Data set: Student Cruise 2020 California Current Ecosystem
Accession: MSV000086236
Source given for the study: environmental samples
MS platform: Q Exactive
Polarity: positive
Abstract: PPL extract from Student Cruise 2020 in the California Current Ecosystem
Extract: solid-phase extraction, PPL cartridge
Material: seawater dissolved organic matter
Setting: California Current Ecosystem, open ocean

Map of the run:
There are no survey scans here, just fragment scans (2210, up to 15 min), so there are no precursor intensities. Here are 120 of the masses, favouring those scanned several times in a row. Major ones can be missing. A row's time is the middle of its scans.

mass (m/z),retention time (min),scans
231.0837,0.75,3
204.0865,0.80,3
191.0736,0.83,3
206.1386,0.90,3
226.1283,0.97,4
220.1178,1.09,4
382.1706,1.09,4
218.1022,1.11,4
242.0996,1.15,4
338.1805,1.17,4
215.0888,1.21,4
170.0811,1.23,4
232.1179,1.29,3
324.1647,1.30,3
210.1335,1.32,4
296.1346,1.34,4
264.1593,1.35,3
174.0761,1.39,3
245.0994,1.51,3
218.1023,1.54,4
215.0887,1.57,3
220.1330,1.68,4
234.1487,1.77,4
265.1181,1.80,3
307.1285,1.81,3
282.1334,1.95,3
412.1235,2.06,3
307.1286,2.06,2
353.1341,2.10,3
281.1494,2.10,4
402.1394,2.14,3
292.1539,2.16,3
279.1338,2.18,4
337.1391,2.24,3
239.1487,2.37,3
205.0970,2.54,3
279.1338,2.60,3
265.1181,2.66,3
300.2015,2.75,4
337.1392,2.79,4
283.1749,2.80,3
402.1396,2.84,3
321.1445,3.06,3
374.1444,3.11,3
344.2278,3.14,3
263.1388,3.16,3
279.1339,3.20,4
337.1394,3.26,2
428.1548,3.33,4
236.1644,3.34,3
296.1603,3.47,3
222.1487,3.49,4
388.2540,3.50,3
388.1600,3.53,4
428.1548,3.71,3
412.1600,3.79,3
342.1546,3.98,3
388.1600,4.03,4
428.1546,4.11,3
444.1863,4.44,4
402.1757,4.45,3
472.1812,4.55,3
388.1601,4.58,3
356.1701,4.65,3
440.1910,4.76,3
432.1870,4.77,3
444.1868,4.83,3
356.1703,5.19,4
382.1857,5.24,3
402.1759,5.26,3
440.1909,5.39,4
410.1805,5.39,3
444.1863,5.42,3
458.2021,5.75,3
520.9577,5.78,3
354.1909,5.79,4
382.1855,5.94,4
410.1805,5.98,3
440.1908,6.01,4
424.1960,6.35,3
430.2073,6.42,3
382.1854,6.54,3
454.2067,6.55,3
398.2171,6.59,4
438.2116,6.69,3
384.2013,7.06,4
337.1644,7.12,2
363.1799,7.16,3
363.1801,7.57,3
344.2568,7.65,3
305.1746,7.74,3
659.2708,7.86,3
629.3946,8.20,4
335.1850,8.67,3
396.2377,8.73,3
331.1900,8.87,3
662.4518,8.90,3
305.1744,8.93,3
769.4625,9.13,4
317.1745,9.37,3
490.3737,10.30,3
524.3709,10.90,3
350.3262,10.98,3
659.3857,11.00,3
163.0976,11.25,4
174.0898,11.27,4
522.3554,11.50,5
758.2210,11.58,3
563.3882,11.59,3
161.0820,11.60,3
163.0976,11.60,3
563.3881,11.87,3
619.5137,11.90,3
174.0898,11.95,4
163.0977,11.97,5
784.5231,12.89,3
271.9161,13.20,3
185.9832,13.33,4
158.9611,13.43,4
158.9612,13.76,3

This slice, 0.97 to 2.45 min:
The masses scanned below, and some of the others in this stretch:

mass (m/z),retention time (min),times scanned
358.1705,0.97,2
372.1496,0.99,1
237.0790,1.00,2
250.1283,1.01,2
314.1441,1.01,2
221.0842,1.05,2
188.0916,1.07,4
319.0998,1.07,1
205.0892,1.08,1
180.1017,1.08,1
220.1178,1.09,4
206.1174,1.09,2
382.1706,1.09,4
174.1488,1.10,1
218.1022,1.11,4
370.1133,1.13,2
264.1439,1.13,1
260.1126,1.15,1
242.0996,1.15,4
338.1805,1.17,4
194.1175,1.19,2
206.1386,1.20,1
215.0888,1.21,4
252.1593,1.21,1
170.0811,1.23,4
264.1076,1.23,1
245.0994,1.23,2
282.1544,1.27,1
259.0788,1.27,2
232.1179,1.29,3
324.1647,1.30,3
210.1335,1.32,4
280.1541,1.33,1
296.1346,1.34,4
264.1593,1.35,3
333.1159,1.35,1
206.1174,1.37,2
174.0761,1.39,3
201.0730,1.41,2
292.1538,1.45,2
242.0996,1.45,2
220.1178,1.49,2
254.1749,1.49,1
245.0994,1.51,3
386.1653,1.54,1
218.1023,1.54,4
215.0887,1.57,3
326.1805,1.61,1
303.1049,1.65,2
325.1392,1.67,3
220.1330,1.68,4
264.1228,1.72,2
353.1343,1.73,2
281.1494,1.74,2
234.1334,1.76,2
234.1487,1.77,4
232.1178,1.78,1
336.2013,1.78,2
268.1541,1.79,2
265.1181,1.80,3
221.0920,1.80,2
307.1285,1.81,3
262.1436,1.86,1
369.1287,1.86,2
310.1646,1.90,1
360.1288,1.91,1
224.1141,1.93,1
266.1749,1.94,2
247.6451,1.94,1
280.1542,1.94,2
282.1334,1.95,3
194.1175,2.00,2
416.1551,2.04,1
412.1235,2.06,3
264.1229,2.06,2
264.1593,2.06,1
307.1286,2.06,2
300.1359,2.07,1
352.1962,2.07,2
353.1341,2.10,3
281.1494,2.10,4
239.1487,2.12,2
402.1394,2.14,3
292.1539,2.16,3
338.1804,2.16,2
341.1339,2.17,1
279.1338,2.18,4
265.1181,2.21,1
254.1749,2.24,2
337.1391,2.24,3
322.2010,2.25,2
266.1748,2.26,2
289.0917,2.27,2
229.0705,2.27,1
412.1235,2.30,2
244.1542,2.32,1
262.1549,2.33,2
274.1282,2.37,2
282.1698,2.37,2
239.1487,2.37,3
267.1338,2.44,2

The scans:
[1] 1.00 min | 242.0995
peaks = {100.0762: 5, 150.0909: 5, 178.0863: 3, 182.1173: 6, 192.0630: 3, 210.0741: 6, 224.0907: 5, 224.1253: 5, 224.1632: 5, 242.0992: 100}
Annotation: Losses from the precursor: H2O to 224.0907, CH4O to 210.0741. Tentative composition C9H17NNaO5+. A better scan would help confirm this.

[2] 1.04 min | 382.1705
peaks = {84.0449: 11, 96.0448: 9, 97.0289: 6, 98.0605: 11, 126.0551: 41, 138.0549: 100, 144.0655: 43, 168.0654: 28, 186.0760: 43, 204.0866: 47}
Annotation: Fragment formulas: 204.0866 C8H14NO5+, 138.0549 C7H8NO2+. C15H28NO10+; most likely C15H27NO10 as [M+H]+. No structure assigned. Likely class: Organooxygen compounds.

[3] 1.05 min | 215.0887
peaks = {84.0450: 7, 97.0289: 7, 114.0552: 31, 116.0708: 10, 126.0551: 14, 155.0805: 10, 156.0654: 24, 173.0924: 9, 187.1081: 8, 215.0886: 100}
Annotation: Small ions: 173.0924 C7H13N2O3+. No formula scored well. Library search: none.

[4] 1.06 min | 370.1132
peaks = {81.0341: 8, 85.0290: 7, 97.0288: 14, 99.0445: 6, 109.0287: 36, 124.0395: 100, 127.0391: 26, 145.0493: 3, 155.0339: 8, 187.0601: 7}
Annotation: Fragment formulas: 124.0395 C6H6NO2+, 109.0287 C6H5O2+. The ion is C16H20NO9+.

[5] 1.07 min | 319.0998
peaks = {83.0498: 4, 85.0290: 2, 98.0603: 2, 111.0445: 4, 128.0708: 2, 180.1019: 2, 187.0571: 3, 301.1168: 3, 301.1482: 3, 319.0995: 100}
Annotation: Losses from the precursor: C5H8O4 to 187.0571. Small ions: 128.0708 C6H10NO2+, 111.0445 C6H7O2+, 98.0603 C5H8NO+, 85.0290 C4H5O2+, 83.0498 C5H7O+. No formula scored well. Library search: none.

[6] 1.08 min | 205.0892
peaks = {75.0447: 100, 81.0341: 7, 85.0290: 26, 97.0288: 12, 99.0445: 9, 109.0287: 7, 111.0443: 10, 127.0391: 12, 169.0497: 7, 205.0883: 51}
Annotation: Formula candidates: C9H17O3S+ 0.81. Assuming C9H17O3S+: assigned product ions: 127.0391 C6H7O3+, 97.0288 C5H5O2+, 85.0290 C4H5O2+, 75.0447 C3H7O2+. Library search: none.

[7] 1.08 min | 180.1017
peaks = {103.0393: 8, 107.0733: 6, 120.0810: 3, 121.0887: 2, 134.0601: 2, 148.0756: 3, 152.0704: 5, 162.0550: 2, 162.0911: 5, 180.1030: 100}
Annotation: Losses from the precursor: H2O to 162.0911, C2H4 to 152.0704, CH4O to 148.0756, C2H4O2 to 120.0810. Peaks explained: 162.0911 C10H12NO+, 152.0704 C8H10NO2+, 120.0810 C8H10N+. C10H14NO2+; most likely C10H13NO2 as [M+H]+. No structure assigned.

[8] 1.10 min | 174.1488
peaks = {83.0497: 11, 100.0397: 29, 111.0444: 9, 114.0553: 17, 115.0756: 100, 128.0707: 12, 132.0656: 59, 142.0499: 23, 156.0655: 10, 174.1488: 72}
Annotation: Losses from the precursor: C3H9N to 115.0756. Assigned product ions: 115.0756 C6H11O2+, 83.0497 C5H7O+. C9H20NO2+; most likely C9H20NO2 as [M]+. No structure assigned.

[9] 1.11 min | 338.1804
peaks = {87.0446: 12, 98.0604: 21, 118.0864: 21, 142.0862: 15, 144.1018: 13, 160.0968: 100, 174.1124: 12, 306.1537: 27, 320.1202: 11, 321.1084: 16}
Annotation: Fragment formulas: 160.0968 C7H14NO3+, 144.1018 C7H14NO2+, 142.0862 C7H12NO2+, 118.0864 C5H12NO2+, 98.0604 C5H8NO+, 87.0446 C4H7O2+. C14H28NO8+; most likely C14H27NO8 as [M+H]+. No structure assigned. Likely class: Organooxygen compounds.

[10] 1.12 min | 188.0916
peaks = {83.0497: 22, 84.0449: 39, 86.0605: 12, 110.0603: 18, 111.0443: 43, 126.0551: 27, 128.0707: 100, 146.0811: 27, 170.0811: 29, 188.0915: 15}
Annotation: Assigned ions: 170.0811 C8H12NO3+, 146.0811 C6H12NO3+, 128.0707 C6H10NO2+, 126.0551 C6H8NO2+, 111.0443 C6H7O2+, 84.0449 C4H6NO+. The ion is C8H14NO4+. Likely class: Organooxygen compounds. May be an in-source fragment.

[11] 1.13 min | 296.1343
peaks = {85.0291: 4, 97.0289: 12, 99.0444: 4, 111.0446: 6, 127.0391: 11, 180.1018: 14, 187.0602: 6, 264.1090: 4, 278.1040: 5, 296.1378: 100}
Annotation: Losses from the precursor: CH4O to 264.1090. Small ions: 99.0444 C5H7O2+, 85.0291 C4H5O2+. No formula scored well. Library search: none.

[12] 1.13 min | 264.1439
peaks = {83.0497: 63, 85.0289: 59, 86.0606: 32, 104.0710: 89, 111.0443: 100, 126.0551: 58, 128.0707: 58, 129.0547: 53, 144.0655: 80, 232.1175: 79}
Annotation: Assigned ions: 144.0655 C6H10NO3+, 111.0443 C6H7O2+, 104.0710 C4H10NO2+. C11H22NO6+; most likely C11H21NO6 as [M+H]+. No structure assigned. Likely class: Organooxygen compounds.

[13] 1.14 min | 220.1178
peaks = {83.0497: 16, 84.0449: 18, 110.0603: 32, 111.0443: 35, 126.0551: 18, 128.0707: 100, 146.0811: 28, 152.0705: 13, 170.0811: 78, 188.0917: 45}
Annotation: Fragment formulas: 170.0811 C8H12NO3+, 128.0707 C6H10NO2+. C9H18NO5+; most likely C9H17NO5 as [M+H]+. No structure assigned. Likely class: Organooxygen compounds.

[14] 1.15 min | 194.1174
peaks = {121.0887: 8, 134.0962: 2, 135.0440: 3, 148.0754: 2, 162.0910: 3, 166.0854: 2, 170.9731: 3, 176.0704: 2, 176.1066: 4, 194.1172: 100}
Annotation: Losses from the precursor: H2O to 176.1066, CH4O to 162.0910, C2H6O to 148.0754, C3H9N to 135.0440. The ion is C11H16NO2+. A better scan would help confirm this.

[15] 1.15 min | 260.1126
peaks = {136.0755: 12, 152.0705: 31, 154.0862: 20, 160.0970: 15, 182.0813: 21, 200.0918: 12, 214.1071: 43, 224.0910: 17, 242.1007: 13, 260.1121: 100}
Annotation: Fragment formulas: 214.1071 C10H16NO4+, 182.0813 C9H12NO3+, 154.0862 C8H12NO2+, 152.0705 C8H10NO2+. C11H18NO6+; most likely C11H17NO6 as [M+H]+. No structure assigned. Likely class: Carboxylic acids and derivatives.

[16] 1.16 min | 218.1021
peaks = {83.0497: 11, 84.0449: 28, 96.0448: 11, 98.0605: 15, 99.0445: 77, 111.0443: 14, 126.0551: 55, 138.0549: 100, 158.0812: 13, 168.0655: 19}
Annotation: Fragment formulas: 138.0549 C7H8NO2+, 126.0551 C6H8NO2+, 99.0445 C5H7O2+. The ion is C9H16NO5+. May be an in-source fragment.

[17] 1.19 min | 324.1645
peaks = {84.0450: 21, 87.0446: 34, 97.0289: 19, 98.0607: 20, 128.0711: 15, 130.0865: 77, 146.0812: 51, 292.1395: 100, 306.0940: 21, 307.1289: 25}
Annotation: Losses from the precursor: CH4O to 292.1395. Tentative composition C13H26NO8+. A better scan would help confirm this.

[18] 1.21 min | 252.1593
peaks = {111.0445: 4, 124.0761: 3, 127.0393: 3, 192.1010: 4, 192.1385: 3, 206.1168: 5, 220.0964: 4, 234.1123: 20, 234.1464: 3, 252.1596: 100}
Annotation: Losses from the precursor: C2H4O2 to 192.1385. Fragments: 192.1385 C12H18NO+, 127.0393 C6H7O3+, 124.0761 C7H10NO+, 111.0445 C6H7O2+. Tentative composition C14H22NO3+.

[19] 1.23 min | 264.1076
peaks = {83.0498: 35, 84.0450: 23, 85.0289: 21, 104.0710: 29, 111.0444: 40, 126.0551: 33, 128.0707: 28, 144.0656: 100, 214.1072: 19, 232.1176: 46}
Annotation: Losses from the precursor: C6H12O6 to 84.0450. C10H18NO7+; most likely C10H17NO7 as [M+H]+. No structure assigned.

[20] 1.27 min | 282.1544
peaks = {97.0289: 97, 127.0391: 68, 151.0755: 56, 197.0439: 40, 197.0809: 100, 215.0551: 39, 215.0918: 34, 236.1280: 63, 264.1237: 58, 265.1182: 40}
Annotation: Tentative composition C11H24NO7+. A better scan would help confirm this.

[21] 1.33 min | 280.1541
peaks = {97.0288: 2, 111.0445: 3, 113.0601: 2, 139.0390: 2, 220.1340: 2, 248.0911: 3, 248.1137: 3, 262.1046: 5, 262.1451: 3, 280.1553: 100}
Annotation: Losses from the precursor: H2O to 262.1451, C2H4O2 to 220.1340. Peaks explained: 262.1451 C15H20NO3+, 220.1340 C13H18NO2+, 111.0445 C6H7O2+. Tentative composition C15H22NO4+.

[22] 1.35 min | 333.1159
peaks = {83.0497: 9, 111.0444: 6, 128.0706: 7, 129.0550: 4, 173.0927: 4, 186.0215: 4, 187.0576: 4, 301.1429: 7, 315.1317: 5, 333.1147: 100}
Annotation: Losses from the precursor: C6H10O4 to 187.0576. Small ions: 173.0927 C7H13N2O3+, 129.0550 C6H9O3+, 128.0706 C6H10NO2+, 111.0444 C6H7O2+, 83.0497 C5H7O+. No formula scored well. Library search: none.

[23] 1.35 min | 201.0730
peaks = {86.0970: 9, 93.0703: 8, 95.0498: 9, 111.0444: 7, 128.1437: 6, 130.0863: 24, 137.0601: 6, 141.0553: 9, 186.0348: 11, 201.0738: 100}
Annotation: No formula scored well. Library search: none.

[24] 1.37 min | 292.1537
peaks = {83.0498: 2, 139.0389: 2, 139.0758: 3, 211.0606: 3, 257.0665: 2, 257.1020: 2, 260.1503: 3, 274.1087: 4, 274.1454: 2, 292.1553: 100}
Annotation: Tentative composition C16H22NO4+. A better scan would help confirm this.

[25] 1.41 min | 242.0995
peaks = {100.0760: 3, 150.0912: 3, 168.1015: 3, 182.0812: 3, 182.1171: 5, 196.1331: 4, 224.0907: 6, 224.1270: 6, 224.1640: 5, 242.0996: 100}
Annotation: Losses from the precursor: H2O to 224.0907. Tentative composition C9H17NNaO5+. A better scan would help confirm this.

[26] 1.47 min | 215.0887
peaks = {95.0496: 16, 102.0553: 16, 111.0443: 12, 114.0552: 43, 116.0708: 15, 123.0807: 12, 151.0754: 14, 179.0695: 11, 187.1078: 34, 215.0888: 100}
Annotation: No formula scored well. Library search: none.

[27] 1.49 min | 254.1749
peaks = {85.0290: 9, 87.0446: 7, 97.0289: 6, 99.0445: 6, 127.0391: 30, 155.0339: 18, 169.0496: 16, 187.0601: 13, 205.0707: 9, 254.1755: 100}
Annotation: Small ions: 127.0391 C6H7O3+, 99.0445 C5H7O2+, 97.0289 C5H5O2+, 87.0446 C4H7O2+, 85.0290 C4H5O2+. No formula scored well. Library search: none.

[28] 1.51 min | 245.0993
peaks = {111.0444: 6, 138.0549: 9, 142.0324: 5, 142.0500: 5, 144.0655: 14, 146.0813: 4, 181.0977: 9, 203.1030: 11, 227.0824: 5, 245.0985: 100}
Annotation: Small ions: 138.0549 C7H8NO2+. No formula scored well. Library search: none.

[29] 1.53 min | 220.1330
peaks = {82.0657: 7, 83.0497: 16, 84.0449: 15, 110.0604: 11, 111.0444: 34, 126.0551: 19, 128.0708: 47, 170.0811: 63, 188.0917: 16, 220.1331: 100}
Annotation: Fragment formulas: 128.0708 C6H10NO2+, 111.0444 C6H7O2+. C13H18NO2+; most likely C13H17NO2 as [M+H]+. No structure assigned.

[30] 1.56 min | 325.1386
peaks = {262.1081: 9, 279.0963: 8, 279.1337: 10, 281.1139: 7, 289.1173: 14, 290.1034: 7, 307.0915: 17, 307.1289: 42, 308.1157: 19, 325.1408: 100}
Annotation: Losses from the precursor: H2O to 307.1289, H2O + NH3 to 290.1034, 2 H2O to 289.1173, CH2O2 to 279.1337. Tentative composition C15H21N2O6+. A better scan would help confirm this.

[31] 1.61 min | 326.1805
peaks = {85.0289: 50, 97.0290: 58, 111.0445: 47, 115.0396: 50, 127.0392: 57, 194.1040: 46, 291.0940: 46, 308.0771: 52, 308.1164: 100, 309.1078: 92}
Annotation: Tentative composition C13H28NO8+. This ion alone may not settle the call.

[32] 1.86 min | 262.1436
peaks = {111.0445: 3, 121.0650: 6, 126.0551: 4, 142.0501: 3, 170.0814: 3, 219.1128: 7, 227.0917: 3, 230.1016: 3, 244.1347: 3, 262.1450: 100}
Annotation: Losses from the precursor: H2O to 244.1347. Assigned product ions: 126.0551 C6H8NO2+, 121.0650 C8H9O+. Tentative composition C15H20NO3+.

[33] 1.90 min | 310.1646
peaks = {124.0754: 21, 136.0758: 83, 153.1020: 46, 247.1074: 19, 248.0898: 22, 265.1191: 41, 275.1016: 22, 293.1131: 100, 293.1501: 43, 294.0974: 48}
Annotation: Reads as metal adduct ion.

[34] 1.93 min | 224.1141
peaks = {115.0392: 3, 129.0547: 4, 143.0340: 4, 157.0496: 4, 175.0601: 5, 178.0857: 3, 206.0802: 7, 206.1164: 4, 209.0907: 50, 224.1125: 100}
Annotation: No formula scored well. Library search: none.

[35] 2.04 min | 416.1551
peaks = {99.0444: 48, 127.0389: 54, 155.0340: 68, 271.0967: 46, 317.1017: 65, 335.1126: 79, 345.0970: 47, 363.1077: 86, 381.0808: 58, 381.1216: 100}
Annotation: C18H26NO10+; most likely C18H22O10 as [M+NH4]+. No structure assigned.

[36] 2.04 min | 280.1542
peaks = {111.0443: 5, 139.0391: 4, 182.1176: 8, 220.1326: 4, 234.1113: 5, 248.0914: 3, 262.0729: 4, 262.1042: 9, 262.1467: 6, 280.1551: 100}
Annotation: Assigned ions: 182.1176 C10H16NO2+, 111.0443 C6H7O2+. The ion is C15H22NO4+.

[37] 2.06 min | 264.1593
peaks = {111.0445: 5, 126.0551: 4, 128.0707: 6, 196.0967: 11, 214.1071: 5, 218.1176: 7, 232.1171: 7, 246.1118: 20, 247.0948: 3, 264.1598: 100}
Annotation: Losses from the precursor: C2H6O to 218.1176, C5H8 to 196.0967. Assigned product ions: 218.1176 C13H16NO2+, 196.0967 C10H14NO3+, 128.0707 C6H10NO2+, 126.0551 C6H8NO2+, 111.0445 C6H7O2+. Tentative composition C15H22NO3+.

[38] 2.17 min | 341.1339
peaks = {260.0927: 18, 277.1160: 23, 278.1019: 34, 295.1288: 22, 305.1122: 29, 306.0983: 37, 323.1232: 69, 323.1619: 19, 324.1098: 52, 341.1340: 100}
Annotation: Losses from the precursor: H2O + NH3 to 306.0983, CH2O2 to 295.1288. Peaks explained: 306.0983 C15H16NO6+, 295.1288 C14H19N2O5+, 260.0927 C14H14NO4+. The ion is C15H21N2O7+.

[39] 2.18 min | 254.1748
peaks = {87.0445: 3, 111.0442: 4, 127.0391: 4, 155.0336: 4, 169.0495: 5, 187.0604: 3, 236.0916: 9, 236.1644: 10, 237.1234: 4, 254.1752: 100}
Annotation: Losses from the precursor: H2O to 236.1644. Assigned product ions: 236.1644 C14H22NO2+, 127.0391 C6H7O3+, 111.0442 C6H7O2+, 87.0445 C4H7O2+. Tentative composition C14H24NO3+.

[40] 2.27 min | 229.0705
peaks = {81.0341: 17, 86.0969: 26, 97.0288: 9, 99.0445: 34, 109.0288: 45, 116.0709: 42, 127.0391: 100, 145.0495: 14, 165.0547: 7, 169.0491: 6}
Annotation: Small ions: 127.0391 C6H7O3+, 109.0288 C6H5O2+, 99.0445 C5H7O2+, 97.0288 C5H5O2+, 81.0341 C5H5O+. No formula scored well. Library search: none.

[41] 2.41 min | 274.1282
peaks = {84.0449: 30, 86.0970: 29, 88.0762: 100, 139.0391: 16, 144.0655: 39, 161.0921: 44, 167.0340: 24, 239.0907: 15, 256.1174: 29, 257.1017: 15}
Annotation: Losses from the precursor: NH3 to 257.1017, H2O to 256.1174. Tentative composition C12H20NO6+.

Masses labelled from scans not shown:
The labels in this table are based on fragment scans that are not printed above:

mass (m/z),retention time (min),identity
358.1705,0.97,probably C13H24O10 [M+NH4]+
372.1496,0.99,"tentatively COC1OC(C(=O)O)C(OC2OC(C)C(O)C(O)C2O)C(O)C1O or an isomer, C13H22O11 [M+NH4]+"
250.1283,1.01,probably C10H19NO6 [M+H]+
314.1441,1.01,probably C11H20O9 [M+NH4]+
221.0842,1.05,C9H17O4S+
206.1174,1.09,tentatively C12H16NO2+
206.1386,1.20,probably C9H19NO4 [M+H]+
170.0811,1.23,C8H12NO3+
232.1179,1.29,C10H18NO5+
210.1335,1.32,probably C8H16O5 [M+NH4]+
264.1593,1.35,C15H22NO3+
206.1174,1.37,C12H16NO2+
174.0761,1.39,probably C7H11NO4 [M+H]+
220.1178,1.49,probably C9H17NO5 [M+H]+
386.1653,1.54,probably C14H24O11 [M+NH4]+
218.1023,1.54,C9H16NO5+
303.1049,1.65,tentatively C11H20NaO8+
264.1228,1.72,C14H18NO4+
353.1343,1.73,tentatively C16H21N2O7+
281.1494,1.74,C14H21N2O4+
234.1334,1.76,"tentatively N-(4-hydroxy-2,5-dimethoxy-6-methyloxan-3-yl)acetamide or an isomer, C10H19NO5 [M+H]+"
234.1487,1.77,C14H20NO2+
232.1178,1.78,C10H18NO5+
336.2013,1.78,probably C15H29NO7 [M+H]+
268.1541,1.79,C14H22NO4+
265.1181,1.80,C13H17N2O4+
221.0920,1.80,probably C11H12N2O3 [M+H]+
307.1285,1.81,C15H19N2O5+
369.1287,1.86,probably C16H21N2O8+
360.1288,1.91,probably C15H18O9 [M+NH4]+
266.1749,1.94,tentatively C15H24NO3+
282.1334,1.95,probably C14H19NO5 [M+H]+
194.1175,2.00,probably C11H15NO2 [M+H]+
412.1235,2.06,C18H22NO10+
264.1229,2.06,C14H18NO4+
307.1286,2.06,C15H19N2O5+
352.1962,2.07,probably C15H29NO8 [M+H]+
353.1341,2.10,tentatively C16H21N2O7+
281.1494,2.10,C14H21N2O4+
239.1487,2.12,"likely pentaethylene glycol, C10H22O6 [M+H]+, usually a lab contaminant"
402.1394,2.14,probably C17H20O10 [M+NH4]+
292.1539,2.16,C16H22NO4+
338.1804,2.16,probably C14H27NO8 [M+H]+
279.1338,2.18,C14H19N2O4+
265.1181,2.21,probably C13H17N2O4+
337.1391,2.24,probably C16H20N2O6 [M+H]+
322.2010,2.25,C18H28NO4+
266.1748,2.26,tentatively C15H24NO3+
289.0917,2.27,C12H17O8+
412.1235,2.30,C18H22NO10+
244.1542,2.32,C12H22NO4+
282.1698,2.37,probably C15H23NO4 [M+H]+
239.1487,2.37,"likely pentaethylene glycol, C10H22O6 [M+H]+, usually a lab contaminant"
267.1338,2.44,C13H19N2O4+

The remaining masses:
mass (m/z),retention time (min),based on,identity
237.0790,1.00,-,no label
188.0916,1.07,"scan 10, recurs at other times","C8H14NO4+ (perhaps background, or a peak's tail)"
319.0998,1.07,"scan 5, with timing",probably [M+Na]+ of the molecule that gives 314.1441 (C11H20O9)
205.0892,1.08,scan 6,no label
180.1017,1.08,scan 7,probably C10H13NO2 [M+H]+
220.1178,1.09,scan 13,probably C9H17NO5 [M+H]+
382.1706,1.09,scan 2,probably C15H27NO10 [M+H]+
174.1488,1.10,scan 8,probably C9H20NO2 [M]+
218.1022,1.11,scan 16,C9H16NO5+
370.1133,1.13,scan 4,C16H20NO9+
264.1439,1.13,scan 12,probably C11H21NO6 [M+H]+
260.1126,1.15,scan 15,probably C11H17NO6 [M+H]+
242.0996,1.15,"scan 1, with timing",probably [M+Na]+ of the molecule that gives 220.1178 (C9H17NO5)
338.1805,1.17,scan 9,probably C14H27NO8 [M+H]+
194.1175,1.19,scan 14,probably C11H16NO2+
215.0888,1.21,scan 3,no label
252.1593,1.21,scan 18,tentatively C14H22NO3+
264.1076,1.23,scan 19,probably C10H17NO7 [M+H]+
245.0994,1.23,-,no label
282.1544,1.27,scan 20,tentatively C11H24NO7+
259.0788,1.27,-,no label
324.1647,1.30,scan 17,tentatively C13H26NO8+
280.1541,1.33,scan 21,tentatively C15H22NO4+
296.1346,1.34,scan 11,no label
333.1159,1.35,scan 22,no label
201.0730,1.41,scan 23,no label
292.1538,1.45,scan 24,tentatively C16H22NO4+
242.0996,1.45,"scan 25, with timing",probably [M+Na]+ of the molecule that gives 220.1178 (C9H17NO5)
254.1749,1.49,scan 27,no label
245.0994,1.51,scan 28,no label
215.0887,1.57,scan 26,no label
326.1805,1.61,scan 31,tentatively C13H28NO8+
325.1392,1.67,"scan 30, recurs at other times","tentatively C15H21N2O6+ (perhaps background, or a peak's tail)"
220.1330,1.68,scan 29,probably C13H17NO2 [M+H]+
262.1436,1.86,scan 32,tentatively C15H20NO3+
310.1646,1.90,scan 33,probably a metal adduct ion
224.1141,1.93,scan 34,no label
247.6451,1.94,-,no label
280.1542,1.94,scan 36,C15H22NO4+
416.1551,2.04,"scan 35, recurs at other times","probably C18H22O10 [M+NH4]+ (perhaps background, or a peak's tail)"
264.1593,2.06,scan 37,tentatively C15H22NO3+
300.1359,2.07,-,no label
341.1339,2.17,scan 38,C15H21N2O7+
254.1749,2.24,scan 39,tentatively C14H24NO3+
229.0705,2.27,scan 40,no label
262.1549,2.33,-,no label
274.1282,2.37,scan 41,tentatively C12H20NO6+

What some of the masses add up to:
- At 1.01 min, 2 masses probably come from one molecule, C11H20O9: 314.1441 [M+NH4]+ and 319.0998 [M+Na]+.
- At 1.09 min, 2 masses probably come from one molecule, C9H17NO5: 220.1178 [M+H]+ and 242.0996 [M+Na]+.
- At 1.49 min, 2 masses probably come from one molecule, C9H17NO5: 220.1178 [M+H]+ and 242.0996 [M+Na]+.